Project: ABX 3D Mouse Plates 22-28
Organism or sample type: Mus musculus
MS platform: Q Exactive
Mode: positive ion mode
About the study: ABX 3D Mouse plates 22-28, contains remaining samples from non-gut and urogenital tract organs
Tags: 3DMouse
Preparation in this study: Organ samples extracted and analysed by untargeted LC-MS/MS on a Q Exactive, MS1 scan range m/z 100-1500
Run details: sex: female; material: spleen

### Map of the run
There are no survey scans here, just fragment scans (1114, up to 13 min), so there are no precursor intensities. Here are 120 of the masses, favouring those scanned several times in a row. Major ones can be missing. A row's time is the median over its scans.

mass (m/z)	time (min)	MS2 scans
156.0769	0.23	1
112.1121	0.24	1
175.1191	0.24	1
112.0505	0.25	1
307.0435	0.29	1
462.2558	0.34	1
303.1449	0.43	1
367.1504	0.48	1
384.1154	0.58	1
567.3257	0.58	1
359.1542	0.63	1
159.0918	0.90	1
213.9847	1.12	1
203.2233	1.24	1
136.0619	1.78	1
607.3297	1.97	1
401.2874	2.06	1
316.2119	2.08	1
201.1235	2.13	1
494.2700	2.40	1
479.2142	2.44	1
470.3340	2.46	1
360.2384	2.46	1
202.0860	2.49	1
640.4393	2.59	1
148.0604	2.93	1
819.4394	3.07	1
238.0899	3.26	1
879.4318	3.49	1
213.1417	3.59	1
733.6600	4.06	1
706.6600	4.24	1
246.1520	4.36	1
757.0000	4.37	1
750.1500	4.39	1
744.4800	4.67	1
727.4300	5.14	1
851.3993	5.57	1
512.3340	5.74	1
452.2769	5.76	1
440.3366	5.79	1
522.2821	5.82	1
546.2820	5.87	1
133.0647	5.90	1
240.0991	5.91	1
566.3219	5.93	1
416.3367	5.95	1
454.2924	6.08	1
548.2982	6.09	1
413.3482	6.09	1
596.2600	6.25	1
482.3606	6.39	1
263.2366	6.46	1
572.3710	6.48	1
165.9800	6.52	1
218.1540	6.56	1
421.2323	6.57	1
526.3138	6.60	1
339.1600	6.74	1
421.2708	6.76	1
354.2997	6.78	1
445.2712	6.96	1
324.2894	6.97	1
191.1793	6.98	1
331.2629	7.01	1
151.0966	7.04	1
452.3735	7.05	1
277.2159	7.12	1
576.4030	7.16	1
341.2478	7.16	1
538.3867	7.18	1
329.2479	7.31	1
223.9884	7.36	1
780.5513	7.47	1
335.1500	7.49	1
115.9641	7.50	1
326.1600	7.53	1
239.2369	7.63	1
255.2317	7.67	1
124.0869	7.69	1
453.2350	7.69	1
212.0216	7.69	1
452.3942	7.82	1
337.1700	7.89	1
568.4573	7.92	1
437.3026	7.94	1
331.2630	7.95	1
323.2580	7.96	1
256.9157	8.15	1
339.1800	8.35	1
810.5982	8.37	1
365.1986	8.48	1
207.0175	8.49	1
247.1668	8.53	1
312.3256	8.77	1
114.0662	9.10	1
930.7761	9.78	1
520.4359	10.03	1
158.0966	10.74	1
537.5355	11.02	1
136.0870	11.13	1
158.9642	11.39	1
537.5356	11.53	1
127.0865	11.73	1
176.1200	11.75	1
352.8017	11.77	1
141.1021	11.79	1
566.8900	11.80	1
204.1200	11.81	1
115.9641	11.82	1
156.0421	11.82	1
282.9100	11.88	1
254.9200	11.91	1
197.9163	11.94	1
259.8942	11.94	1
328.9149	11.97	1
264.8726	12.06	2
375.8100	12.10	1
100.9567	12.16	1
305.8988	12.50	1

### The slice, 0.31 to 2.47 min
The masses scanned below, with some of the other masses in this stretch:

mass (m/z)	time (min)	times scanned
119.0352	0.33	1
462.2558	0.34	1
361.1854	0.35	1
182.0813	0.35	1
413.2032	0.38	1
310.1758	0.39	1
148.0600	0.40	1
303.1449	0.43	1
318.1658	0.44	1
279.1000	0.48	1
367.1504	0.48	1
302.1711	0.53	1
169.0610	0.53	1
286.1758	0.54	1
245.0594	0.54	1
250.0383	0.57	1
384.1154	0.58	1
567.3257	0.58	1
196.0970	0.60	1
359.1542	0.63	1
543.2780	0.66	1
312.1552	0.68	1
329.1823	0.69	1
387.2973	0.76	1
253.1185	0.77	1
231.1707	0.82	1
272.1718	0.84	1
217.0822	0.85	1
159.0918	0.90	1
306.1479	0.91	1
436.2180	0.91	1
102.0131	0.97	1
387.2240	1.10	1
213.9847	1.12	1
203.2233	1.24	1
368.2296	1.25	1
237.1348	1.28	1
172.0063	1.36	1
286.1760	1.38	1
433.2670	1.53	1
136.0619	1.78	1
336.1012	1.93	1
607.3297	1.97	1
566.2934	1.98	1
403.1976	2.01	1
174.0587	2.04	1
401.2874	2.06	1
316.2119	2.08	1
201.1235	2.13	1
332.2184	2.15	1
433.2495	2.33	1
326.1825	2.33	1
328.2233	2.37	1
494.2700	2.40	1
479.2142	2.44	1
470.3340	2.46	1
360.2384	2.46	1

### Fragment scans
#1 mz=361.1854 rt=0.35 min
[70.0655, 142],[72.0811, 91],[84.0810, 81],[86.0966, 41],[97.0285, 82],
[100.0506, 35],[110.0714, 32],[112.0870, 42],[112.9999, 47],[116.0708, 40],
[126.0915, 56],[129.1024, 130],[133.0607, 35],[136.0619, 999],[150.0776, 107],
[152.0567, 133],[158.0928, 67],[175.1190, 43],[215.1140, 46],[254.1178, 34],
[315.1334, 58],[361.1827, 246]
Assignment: By mass alone: 158.0928 C6H12N3O2+, 150.0776 C6H8N5+, 136.0619 C5H6N5+, 129.1024 C6H13N2O+, 126.0915 C7H12NO+, 97.0285 C5H5O2+, 84.0810 C5H10N+, 72.0811 C4H10N+, 70.0655 C4H8N+. Possible markers: 136.0619 (protonated adenine).

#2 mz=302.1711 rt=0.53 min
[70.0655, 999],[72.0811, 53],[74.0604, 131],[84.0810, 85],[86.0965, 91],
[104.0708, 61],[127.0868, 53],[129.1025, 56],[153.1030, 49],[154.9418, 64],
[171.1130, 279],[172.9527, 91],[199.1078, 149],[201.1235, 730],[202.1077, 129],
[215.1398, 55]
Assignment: C13H24N3O5+; most likely C13H23N3O5 as [M+H]+. No structure assigned.
Fragment ions: m/z 70.0655 C4H8N+; m/z 72.0811 C4H10N+; m/z 74.0604 C3H8NO+; m/z 84.0810 C5H10N+; m/z 86.0965 C5H12N+; m/z 104.0708 C4H10NO2+; m/z 127.0868 C6H11N2O+; m/z 129.1025 C6H13N2O+; m/z 153.1030 C8H13N2O+; m/z 171.1130 C8H15N2O2+; m/z 199.1078 C9H15N2O3+; m/z 201.1235 C9H17N2O3+; m/z 202.1077 C9H16NO4+; m/z 215.1398 C10H19N2O3+

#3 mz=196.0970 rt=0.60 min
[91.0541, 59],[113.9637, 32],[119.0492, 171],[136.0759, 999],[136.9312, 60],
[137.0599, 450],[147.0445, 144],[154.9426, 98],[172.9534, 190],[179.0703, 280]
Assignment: Neutral formula C10H13NO3 ([M+H]+); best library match Tyrosine methyl ester, SMILES COC(=O)C(N)Cc1ccc(O)cc1. Belongs to Carboxylic acids and derivatives.
Fragment ions: m/z 91.0541 C7H7+ benzyl/tropylium; m/z 119.0492 C8H7O+; m/z 136.0759 C8H10NO+ tyrosine immonium; m/z 137.0599 C8H9O2+; m/z 147.0445 C9H7O2+; m/z 179.0703 C10H11O3+

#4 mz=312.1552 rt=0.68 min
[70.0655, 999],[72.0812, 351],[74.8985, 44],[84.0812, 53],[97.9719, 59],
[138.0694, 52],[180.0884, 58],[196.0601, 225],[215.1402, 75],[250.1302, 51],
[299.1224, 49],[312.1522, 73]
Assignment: Composition C14H22N3O5+; not identified further. This ion alone may not settle the call.
Fragment ions: m/z 70.0655 C4H8N+; m/z 72.0812 C4H10N+; m/z 84.0812 C5H10N+; m/z 196.0601 C9H10NO4+; m/z 312.1522 precursor

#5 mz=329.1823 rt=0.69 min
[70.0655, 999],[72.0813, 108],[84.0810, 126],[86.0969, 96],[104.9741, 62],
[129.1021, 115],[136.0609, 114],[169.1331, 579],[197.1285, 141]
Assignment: C14H25N4O5+; most likely C14H24N4O5 as [M+H]+. No structure assigned.
Fragment ions: m/z 70.0655 C4H8N+; m/z 72.0813 C4H10N+; m/z 84.0810 C5H10N+; m/z 86.0969 C5H12N+; m/z 129.1021 C6H13N2O+; m/z 136.0609 C4H10NO4+; m/z 169.1331 C9H17N2O+; m/z 197.1285 C10H17N2O2+
Candidates for C14H24N4O5 [M+H]+, with the chance of each: Pro-Val-Asn, CC(C)C(NC(=O)C1CCCN1)C(=O)NC(CC(N)=O)C(=O)O: 0.48; other: 0.52

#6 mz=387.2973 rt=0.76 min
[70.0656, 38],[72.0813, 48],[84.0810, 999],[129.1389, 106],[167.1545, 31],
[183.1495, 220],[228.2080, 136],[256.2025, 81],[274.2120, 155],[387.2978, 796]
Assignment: C19H39N4O4+; most likely C19H38N4O4 as [M+H]+. No structure assigned. Likely class: Carboxylic acids and derivatives.
Fragment ions: m/z 72.0813 C4H10N+; m/z 84.0810 C5H10N+; m/z 129.1389 C7H17N2+; m/z 183.1495 C10H19N2O+; m/z 228.2080 C12H26N3O+; m/z 256.2025 C13H26N3O2+; m/z 274.2120 C13H28N3O3+; m/z 387.2978 precursor

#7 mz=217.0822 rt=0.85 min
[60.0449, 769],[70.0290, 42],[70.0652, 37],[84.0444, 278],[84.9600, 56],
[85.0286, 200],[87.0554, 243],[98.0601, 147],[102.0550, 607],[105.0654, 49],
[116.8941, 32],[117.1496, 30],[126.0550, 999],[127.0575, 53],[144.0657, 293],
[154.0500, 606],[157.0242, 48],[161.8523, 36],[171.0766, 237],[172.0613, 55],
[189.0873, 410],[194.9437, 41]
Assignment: Composition C8H13N2O5+; not identified further.
Fragment ions: m/z 60.0449 C2H6NO+; m/z 70.0290 C3H4NO+; m/z 84.0444 C4H6NO+; m/z 85.0286 C4H5O2+; m/z 87.0554 C3H7N2O+; m/z 98.0601 C5H8NO+; m/z 102.0550 C4H8NO2+; m/z 105.0654 C3H9N2O2+; m/z 126.0550 C6H8NO2+; m/z 144.0657 C6H10NO3+; m/z 154.0500 C7H8NO3+; m/z 157.0242 C5H5N2O4+; m/z 171.0766 C7H11N2O3+; m/z 172.0613 C7H10NO4+; m/z 189.0873 C7H13N2O4+

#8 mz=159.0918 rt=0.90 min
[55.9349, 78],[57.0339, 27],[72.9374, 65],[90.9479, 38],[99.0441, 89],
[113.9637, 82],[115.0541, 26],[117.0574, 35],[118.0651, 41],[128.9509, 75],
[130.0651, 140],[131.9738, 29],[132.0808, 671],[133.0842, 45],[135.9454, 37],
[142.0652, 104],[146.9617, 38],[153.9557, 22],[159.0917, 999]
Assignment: Composition C10H11N2+; not identified further.
Fragment ions: m/z 118.0651 C8H8N+; m/z 130.0651 C9H8N+; m/z 132.0808 C9H10N+; m/z 142.0652 C10H8N+; m/z 159.0917 precursor

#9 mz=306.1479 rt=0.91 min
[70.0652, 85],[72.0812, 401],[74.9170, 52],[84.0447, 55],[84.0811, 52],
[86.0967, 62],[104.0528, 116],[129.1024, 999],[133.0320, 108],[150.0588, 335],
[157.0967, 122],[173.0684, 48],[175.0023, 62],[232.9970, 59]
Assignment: C12H24N3O4S+; most likely C12H23N3O4S as [M+H]+. No structure assigned. Likely class: Carboxylic acids and derivatives.
Fragment ions: m/z 70.0652 C4H8N+; m/z 72.0812 C4H10N+; m/z 84.0447 C4H6NO+; m/z 84.0811 C5H10N+; m/z 86.0967 C5H12N+; m/z 104.0528 C4H10NS+; m/z 129.1024 C6H13N2O+; m/z 133.0320 C5H9O2S+; m/z 150.0588 C5H12NO2S+; m/z 157.0967 C7H13N2O2+
Candidates for C12H23N3O4S [M+H]+, with the chance of each: Val-Gly-Met, CSCCC(NC(=O)CNC(=O)C(N)C(C)C)C(=O)O: 0.23; Gly-Val-Met, CSCCC(NC(=O)C(NC(=O)CN)C(C)C)C(=O)O: 0.10; other: 0.67

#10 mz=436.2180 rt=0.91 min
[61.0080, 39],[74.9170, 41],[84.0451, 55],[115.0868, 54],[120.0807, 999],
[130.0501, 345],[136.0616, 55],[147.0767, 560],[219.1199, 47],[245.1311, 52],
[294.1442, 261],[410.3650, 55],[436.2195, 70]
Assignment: C20H30N5O6+; most likely C20H29N5O6 as [M+H]+. No structure assigned. Likely class: Polypeptides.
Fragment ions: m/z 84.0451 C4H6NO+; m/z 115.0868 C5H11N2O+; m/z 120.0807 C8H10N+; m/z 130.0501 C5H8NO3+; m/z 136.0616 C5H6N5+; m/z 147.0767 C5H11N2O3+; m/z 294.1442 C14H20N3O4+; m/z 436.2195 precursor
Candidates for C20H29N5O6 [M+H]+, with the chance of each: CC(N)C(=O)NC(C)C(=O)NC(Cc1ccccc1)C(=O)NC(CCC(N)=O)C(=O)O (in silico): 0.14; other: 0.86

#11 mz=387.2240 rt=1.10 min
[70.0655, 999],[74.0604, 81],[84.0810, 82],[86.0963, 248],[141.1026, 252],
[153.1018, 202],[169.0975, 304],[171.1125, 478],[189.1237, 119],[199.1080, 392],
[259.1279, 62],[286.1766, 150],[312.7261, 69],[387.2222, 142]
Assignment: C17H31N4O6+; most likely C17H30N4O6 as [M+H]+. No structure assigned.
Fragment ions: m/z 70.0655 C4H8N+; m/z 74.0604 C3H8NO+; m/z 84.0810 C5H10N+; m/z 86.0963 C5H12N+; m/z 141.1026 C7H13N2O+; m/z 153.1018 C8H13N2O+; m/z 169.0975 C8H13N2O2+; m/z 171.1125 C8H15N2O2+; m/z 189.1237 C8H17N2O3+; m/z 199.1080 C9H15N2O3+; m/z 286.1766 C13H24N3O4+; m/z 387.2222 precursor
Candidates for C17H30N4O6 [M+H]+, with the chance of each: CC(NC(=O)C1CCCN1C(=O)C(N)C(C)O)C(=O)NC(C(=O)O)C(C)C (in silico): 0.20; other: 0.80

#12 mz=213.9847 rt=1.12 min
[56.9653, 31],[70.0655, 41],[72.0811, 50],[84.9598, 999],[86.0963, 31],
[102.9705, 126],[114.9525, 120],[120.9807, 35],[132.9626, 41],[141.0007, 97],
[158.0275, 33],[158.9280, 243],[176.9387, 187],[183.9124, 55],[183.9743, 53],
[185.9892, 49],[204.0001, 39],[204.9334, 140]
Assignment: Reads as inorganic or metal-containing ion.

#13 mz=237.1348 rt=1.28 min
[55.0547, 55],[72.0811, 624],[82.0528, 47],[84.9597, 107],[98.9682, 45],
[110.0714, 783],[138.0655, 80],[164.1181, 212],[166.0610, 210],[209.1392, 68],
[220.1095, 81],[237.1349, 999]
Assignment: Composition C11H17N4O2+; not identified further. Likely class: Carboxylic acids and derivatives.
Fragment ions: m/z 55.0547 C4H7+; m/z 72.0811 C4H10N+; m/z 110.0714 C5H8N3+; m/z 138.0655 C6H8N3O+; m/z 164.1181 C9H14N3+; m/z 166.0610 C7H8N3O2+; m/z 209.1392 C10H17N4O+; m/z 237.1349 precursor

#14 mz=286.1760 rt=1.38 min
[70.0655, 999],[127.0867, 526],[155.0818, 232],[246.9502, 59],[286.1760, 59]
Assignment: C13H24N3O4+; most likely C13H23N3O4 as [M+H]+. No structure assigned. Likely class: Polypeptides.
Fragment ions: m/z 70.0655 C4H8N+; m/z 127.0867 C6H11N2O+; m/z 155.0818 C7H11N2O2+; m/z 286.1760 precursor

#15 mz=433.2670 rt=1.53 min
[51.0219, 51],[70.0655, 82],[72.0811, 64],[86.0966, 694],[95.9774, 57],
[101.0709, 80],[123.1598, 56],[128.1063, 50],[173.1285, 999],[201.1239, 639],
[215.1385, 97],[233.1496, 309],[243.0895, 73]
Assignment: C19H37N4O7+; most likely C19H36N4O7 as [M+H]+. No structure assigned.
Fragment ions: m/z 70.0655 C4H8N+; m/z 72.0811 C4H10N+; m/z 86.0966 C5H12N+; m/z 101.0709 C4H9N2O+; m/z 128.1063 C7H14NO+; m/z 173.1285 C8H17N2O2+; m/z 201.1239 C9H17N2O3+; m/z 215.1385 C10H19N2O3+; m/z 233.1496 C10H21N2O4+
Candidates for C19H36N4O7 [M+H]+, with the chance of each: CC(C)CC(NC(=O)C(NC(=O)C(N)C(C)O)C(C)C)C(=O)NC(C(=O)O)C(C)O (in silico): 0.08; CCC(C)C(NC(=O)C(NC(=O)C(N)C(C)O)C(C)C)C(=O)NC(C(=O)O)C(C)O (in silico): 0.03; other: 0.89

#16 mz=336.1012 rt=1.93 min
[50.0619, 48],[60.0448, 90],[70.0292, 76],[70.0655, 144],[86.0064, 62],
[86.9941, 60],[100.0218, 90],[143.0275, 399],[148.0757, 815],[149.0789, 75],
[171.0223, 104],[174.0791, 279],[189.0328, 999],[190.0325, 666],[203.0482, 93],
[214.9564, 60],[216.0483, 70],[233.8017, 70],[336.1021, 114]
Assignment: C15H18N3O4S+; most likely C15H17N3O4S as [M+H]+. No structure assigned. Likely class: Carboxylic acids and derivatives.
Fragment ions: m/z 60.0448 C2H6NO+; m/z 70.0292 C3H4NO+; m/z 70.0655 C4H8N+; m/z 86.0064 C3H4NS+; m/z 100.0218 C4H6NS+; m/z 143.0275 C5H7N2OS+; m/z 148.0757 C9H10NO+; m/z 174.0791 C10H10N2O+•; m/z 190.0325 C10H8NOS+; m/z 203.0482 C7H11N2O3S+; m/z 216.0483 C12H10NOS+; m/z 336.1021 precursor
Candidates for C15H17N3O4S [M+H]+, with the chance of each: O=C(O)CNC(=O)C1CSC(Cc2c[nH]c3ccc(O)cc23)N1 (in silico): 0.23; other: 0.77

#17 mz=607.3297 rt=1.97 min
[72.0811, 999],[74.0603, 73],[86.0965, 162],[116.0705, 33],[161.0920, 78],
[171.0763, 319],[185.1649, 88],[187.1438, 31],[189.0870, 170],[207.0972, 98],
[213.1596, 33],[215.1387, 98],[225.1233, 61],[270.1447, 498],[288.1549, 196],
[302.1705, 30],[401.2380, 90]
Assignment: C25H47N6O11+; most likely C25H46N6O11 as [M+H]+. No structure assigned.
Fragment ions: m/z 72.0811 C4H10N+; m/z 74.0603 C3H8NO+; m/z 86.0965 C5H12N+; m/z 161.0920 C6H13N2O3+; m/z 171.0763 C7H11N2O3+; m/z 185.1649 C10H21N2O+; m/z 189.0870 C7H13N2O4+; m/z 207.0972 C7H15N2O5+; m/z 215.1387 C10H19N2O3+; m/z 225.1233 C11H17N2O3+; m/z 270.1447 C12H20N3O4+; m/z 288.1549 C12H22N3O5+; m/z 401.2380 C17H37O10+

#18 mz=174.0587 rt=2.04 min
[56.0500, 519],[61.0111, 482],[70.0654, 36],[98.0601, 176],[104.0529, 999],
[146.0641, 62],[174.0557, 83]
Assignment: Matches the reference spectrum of N-acetyl-dl-methionine. Formula C7H13NO3S, ion [M+H-H2O]+, structure CSCCC(N=C(C)O)C(=O)O. Compound class: Organic acids and derivatives / Carboxylic acids and derivatives.
Fragment ions: m/z 56.0500 C3H6N+; m/z 61.0111 C2H5S+; m/z 98.0601 C5H8NO+; m/z 104.0529 C4H10NS+; m/z 146.0641 C6H12NOS+

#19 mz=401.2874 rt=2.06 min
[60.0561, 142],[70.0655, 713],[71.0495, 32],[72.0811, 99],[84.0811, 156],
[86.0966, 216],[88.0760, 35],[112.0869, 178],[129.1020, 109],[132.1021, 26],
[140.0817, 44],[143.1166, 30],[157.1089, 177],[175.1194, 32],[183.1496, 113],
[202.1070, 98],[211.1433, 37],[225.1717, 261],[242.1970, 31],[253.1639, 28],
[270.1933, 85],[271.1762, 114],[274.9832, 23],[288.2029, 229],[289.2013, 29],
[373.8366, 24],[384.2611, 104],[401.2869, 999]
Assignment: C18H37N6O4+; most likely C18H36N6O4 as [M+H]+. No structure assigned. Likely class: Polypeptides.
Fragment ions: m/z 70.0655 C4H8N+; m/z 71.0495 C4H7O+; m/z 72.0811 C4H10N+; m/z 84.0811 C5H10N+; m/z 86.0966 C5H12N+; m/z 88.0760 C4H10NO+; m/z 112.0869 C5H10N3+; m/z 129.1020 C6H13N2O+; m/z 140.0817 C6H10N3O+; m/z 157.1089 C6H13N4O+; m/z 175.1194 C6H15N4O2+; m/z 183.1496 C10H19N2O+; m/z 202.1070 C9H16NO4+; m/z 211.1433 C11H19N2O2+; m/z 225.1717 C11H21N4O+; m/z 242.1970 C11H24N5O+; m/z 270.1933 C12H24N5O2+; m/z 271.1762 C12H23N4O3+; m/z 288.2029 C12H26N5O3+; m/z 289.2013 C16H25N4O+; m/z 384.2611 C18H34N5O4+; m/z 401.2869 precursor
Candidates for C18H36N6O4 [M+H]+, with the chance of each: Arg-Ile-Ile, CCC(C)C(NC(=O)C(NC(=O)C(N)CCCN=C(N)N)C(C)CC)C(=O)O: 0.08; Arg-Ile-Leu, CCC(C)C(NC(=O)C(N)CCCN=C(N)N)C(=O)NC(CC(C)C)C(=O)O: 0.04; Arg-Leu-Ile, CCC(C)C(NC(=O)C(CC(C)C)NC(=O)C(N)CCCN=C(N)N)C(=O)O: 0.04; other: 0.84

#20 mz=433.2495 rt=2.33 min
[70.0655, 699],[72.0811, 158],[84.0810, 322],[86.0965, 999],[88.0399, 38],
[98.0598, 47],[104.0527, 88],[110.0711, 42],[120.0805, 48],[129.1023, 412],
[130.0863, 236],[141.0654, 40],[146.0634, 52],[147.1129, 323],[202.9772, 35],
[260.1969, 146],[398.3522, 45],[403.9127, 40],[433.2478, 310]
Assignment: C19H37N4O5S+; most likely C19H36N4O5S as [M+H]+. No structure assigned. Likely class: Polypeptides.
Fragment ions: m/z 70.0655 C4H8N+; m/z 72.0811 C4H10N+; m/z 84.0810 C5H10N+; m/z 86.0965 C5H12N+; m/z 98.0598 C5H8NO+; m/z 104.0527 C4H10NS+; m/z 110.0711 C5H8N3+; m/z 120.0805 C8H10N+; m/z 129.1023 C6H13N2O+; m/z 130.0863 C6H12NO2+; m/z 141.0654 C6H9N2O2+; m/z 146.0634 C6H12NOS+; m/z 147.1129 C6H15N2O2+; m/z 260.1969 C12H26N3O3+; m/z 433.2478 precursor

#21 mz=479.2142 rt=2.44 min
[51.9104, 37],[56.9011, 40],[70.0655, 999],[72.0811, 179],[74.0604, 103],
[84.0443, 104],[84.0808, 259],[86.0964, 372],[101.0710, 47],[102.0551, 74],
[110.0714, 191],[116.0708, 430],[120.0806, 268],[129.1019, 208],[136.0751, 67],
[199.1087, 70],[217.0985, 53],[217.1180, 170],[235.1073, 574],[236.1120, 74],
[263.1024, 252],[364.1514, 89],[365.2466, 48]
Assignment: C22H31N4O8+; most likely C22H30N4O8 as [M+H]+. No structure assigned. Likely class: Polypeptides.
Fragment ions: m/z 70.0655 C4H8N+; m/z 72.0811 C4H10N+; m/z 74.0604 C3H8NO+; m/z 84.0443 C4H6NO+; m/z 84.0808 C5H10N+; m/z 86.0964 C5H12N+; m/z 101.0710 C4H9N2O+; m/z 102.0551 C4H8NO2+; m/z 110.0714 C5H8N3+; m/z 116.0708 C5H10NO2+; m/z 120.0806 C8H10N+; m/z 129.1019 C6H13N2O+; m/z 136.0751 C8H10NO+; m/z 199.1087 C9H15N2O3+; m/z 217.1180 C9H17N2O4+; m/z 235.1073 C12H15N2O3+; m/z 263.1024 C13H15N2O4+; m/z 364.1514 C17H22N3O6+
Candidates for C22H30N4O8 [M+H]+, with the chance of each: CC(O)C(NC(=O)C(Cc1ccccc1)NC(=O)C(N)CC(=O)O)C(=O)N1CCCC1C(=O)O (in silico): 0.20; other: 0.80

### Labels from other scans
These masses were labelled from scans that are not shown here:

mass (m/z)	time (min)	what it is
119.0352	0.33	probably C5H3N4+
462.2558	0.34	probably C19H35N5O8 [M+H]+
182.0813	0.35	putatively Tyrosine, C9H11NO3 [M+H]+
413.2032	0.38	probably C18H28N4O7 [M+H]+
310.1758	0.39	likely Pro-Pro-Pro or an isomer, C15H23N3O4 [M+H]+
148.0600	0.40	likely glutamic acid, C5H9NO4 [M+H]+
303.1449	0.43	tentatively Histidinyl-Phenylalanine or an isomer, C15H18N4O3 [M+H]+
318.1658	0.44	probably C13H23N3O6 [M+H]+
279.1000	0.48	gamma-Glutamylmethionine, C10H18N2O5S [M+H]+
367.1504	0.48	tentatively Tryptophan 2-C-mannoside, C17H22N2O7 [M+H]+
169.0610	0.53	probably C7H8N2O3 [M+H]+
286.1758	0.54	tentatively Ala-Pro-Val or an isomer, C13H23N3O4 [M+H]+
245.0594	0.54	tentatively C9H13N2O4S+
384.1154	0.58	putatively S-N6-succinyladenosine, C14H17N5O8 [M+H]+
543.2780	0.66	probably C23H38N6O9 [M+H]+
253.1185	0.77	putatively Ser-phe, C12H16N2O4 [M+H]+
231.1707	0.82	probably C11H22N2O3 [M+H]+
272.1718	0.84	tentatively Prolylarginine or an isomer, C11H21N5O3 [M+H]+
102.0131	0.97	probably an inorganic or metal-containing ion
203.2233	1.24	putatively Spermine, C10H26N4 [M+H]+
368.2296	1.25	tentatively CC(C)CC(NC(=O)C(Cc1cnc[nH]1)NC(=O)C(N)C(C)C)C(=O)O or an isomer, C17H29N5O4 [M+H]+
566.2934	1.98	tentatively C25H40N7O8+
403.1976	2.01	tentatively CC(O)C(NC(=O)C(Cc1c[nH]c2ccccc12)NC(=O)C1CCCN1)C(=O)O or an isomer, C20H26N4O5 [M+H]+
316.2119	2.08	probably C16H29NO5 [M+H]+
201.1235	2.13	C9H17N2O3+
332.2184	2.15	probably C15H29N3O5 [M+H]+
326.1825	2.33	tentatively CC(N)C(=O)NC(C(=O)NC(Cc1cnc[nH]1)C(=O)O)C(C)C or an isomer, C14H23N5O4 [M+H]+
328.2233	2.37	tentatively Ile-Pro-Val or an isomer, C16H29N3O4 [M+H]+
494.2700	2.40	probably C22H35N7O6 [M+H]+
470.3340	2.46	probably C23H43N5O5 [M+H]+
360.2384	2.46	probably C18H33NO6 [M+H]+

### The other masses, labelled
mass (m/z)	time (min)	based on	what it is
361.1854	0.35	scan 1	unknown
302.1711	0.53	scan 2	probably C13H23N3O5 [M+H]+
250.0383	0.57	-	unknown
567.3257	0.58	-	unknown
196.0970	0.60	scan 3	putatively Tyrosine methyl ester, C10H13NO3 [M+H]+
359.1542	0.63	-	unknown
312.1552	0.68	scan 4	probably C14H22N3O5+
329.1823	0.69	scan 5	probably C14H24N4O5 [M+H]+
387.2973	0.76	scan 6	probably C19H38N4O4 [M+H]+
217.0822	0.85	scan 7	C8H13N2O5+
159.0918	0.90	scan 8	C10H11N2+
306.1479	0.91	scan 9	probably C12H23N3O4S [M+H]+
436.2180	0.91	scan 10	probably C20H29N5O6 [M+H]+
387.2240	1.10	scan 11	probably C17H30N4O6 [M+H]+
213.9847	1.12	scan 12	probably an inorganic or metal-containing ion
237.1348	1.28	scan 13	C11H17N4O2+
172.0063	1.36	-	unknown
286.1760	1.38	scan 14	probably C13H23N3O4 [M+H]+
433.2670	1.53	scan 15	probably C19H36N4O7 [M+H]+
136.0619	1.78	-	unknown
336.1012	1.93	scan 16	probably C15H17N3O4S [M+H]+
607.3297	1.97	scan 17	probably C25H46N6O11 [M+H]+
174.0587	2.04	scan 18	putatively N-acetyl-dl-methionine, C7H13NO3S [M+H-H2O]+
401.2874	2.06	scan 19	probably C18H36N6O4 [M+H]+
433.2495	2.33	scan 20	probably C19H36N4O5S [M+H]+
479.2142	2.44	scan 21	probably C22H30N4O8 [M+H]+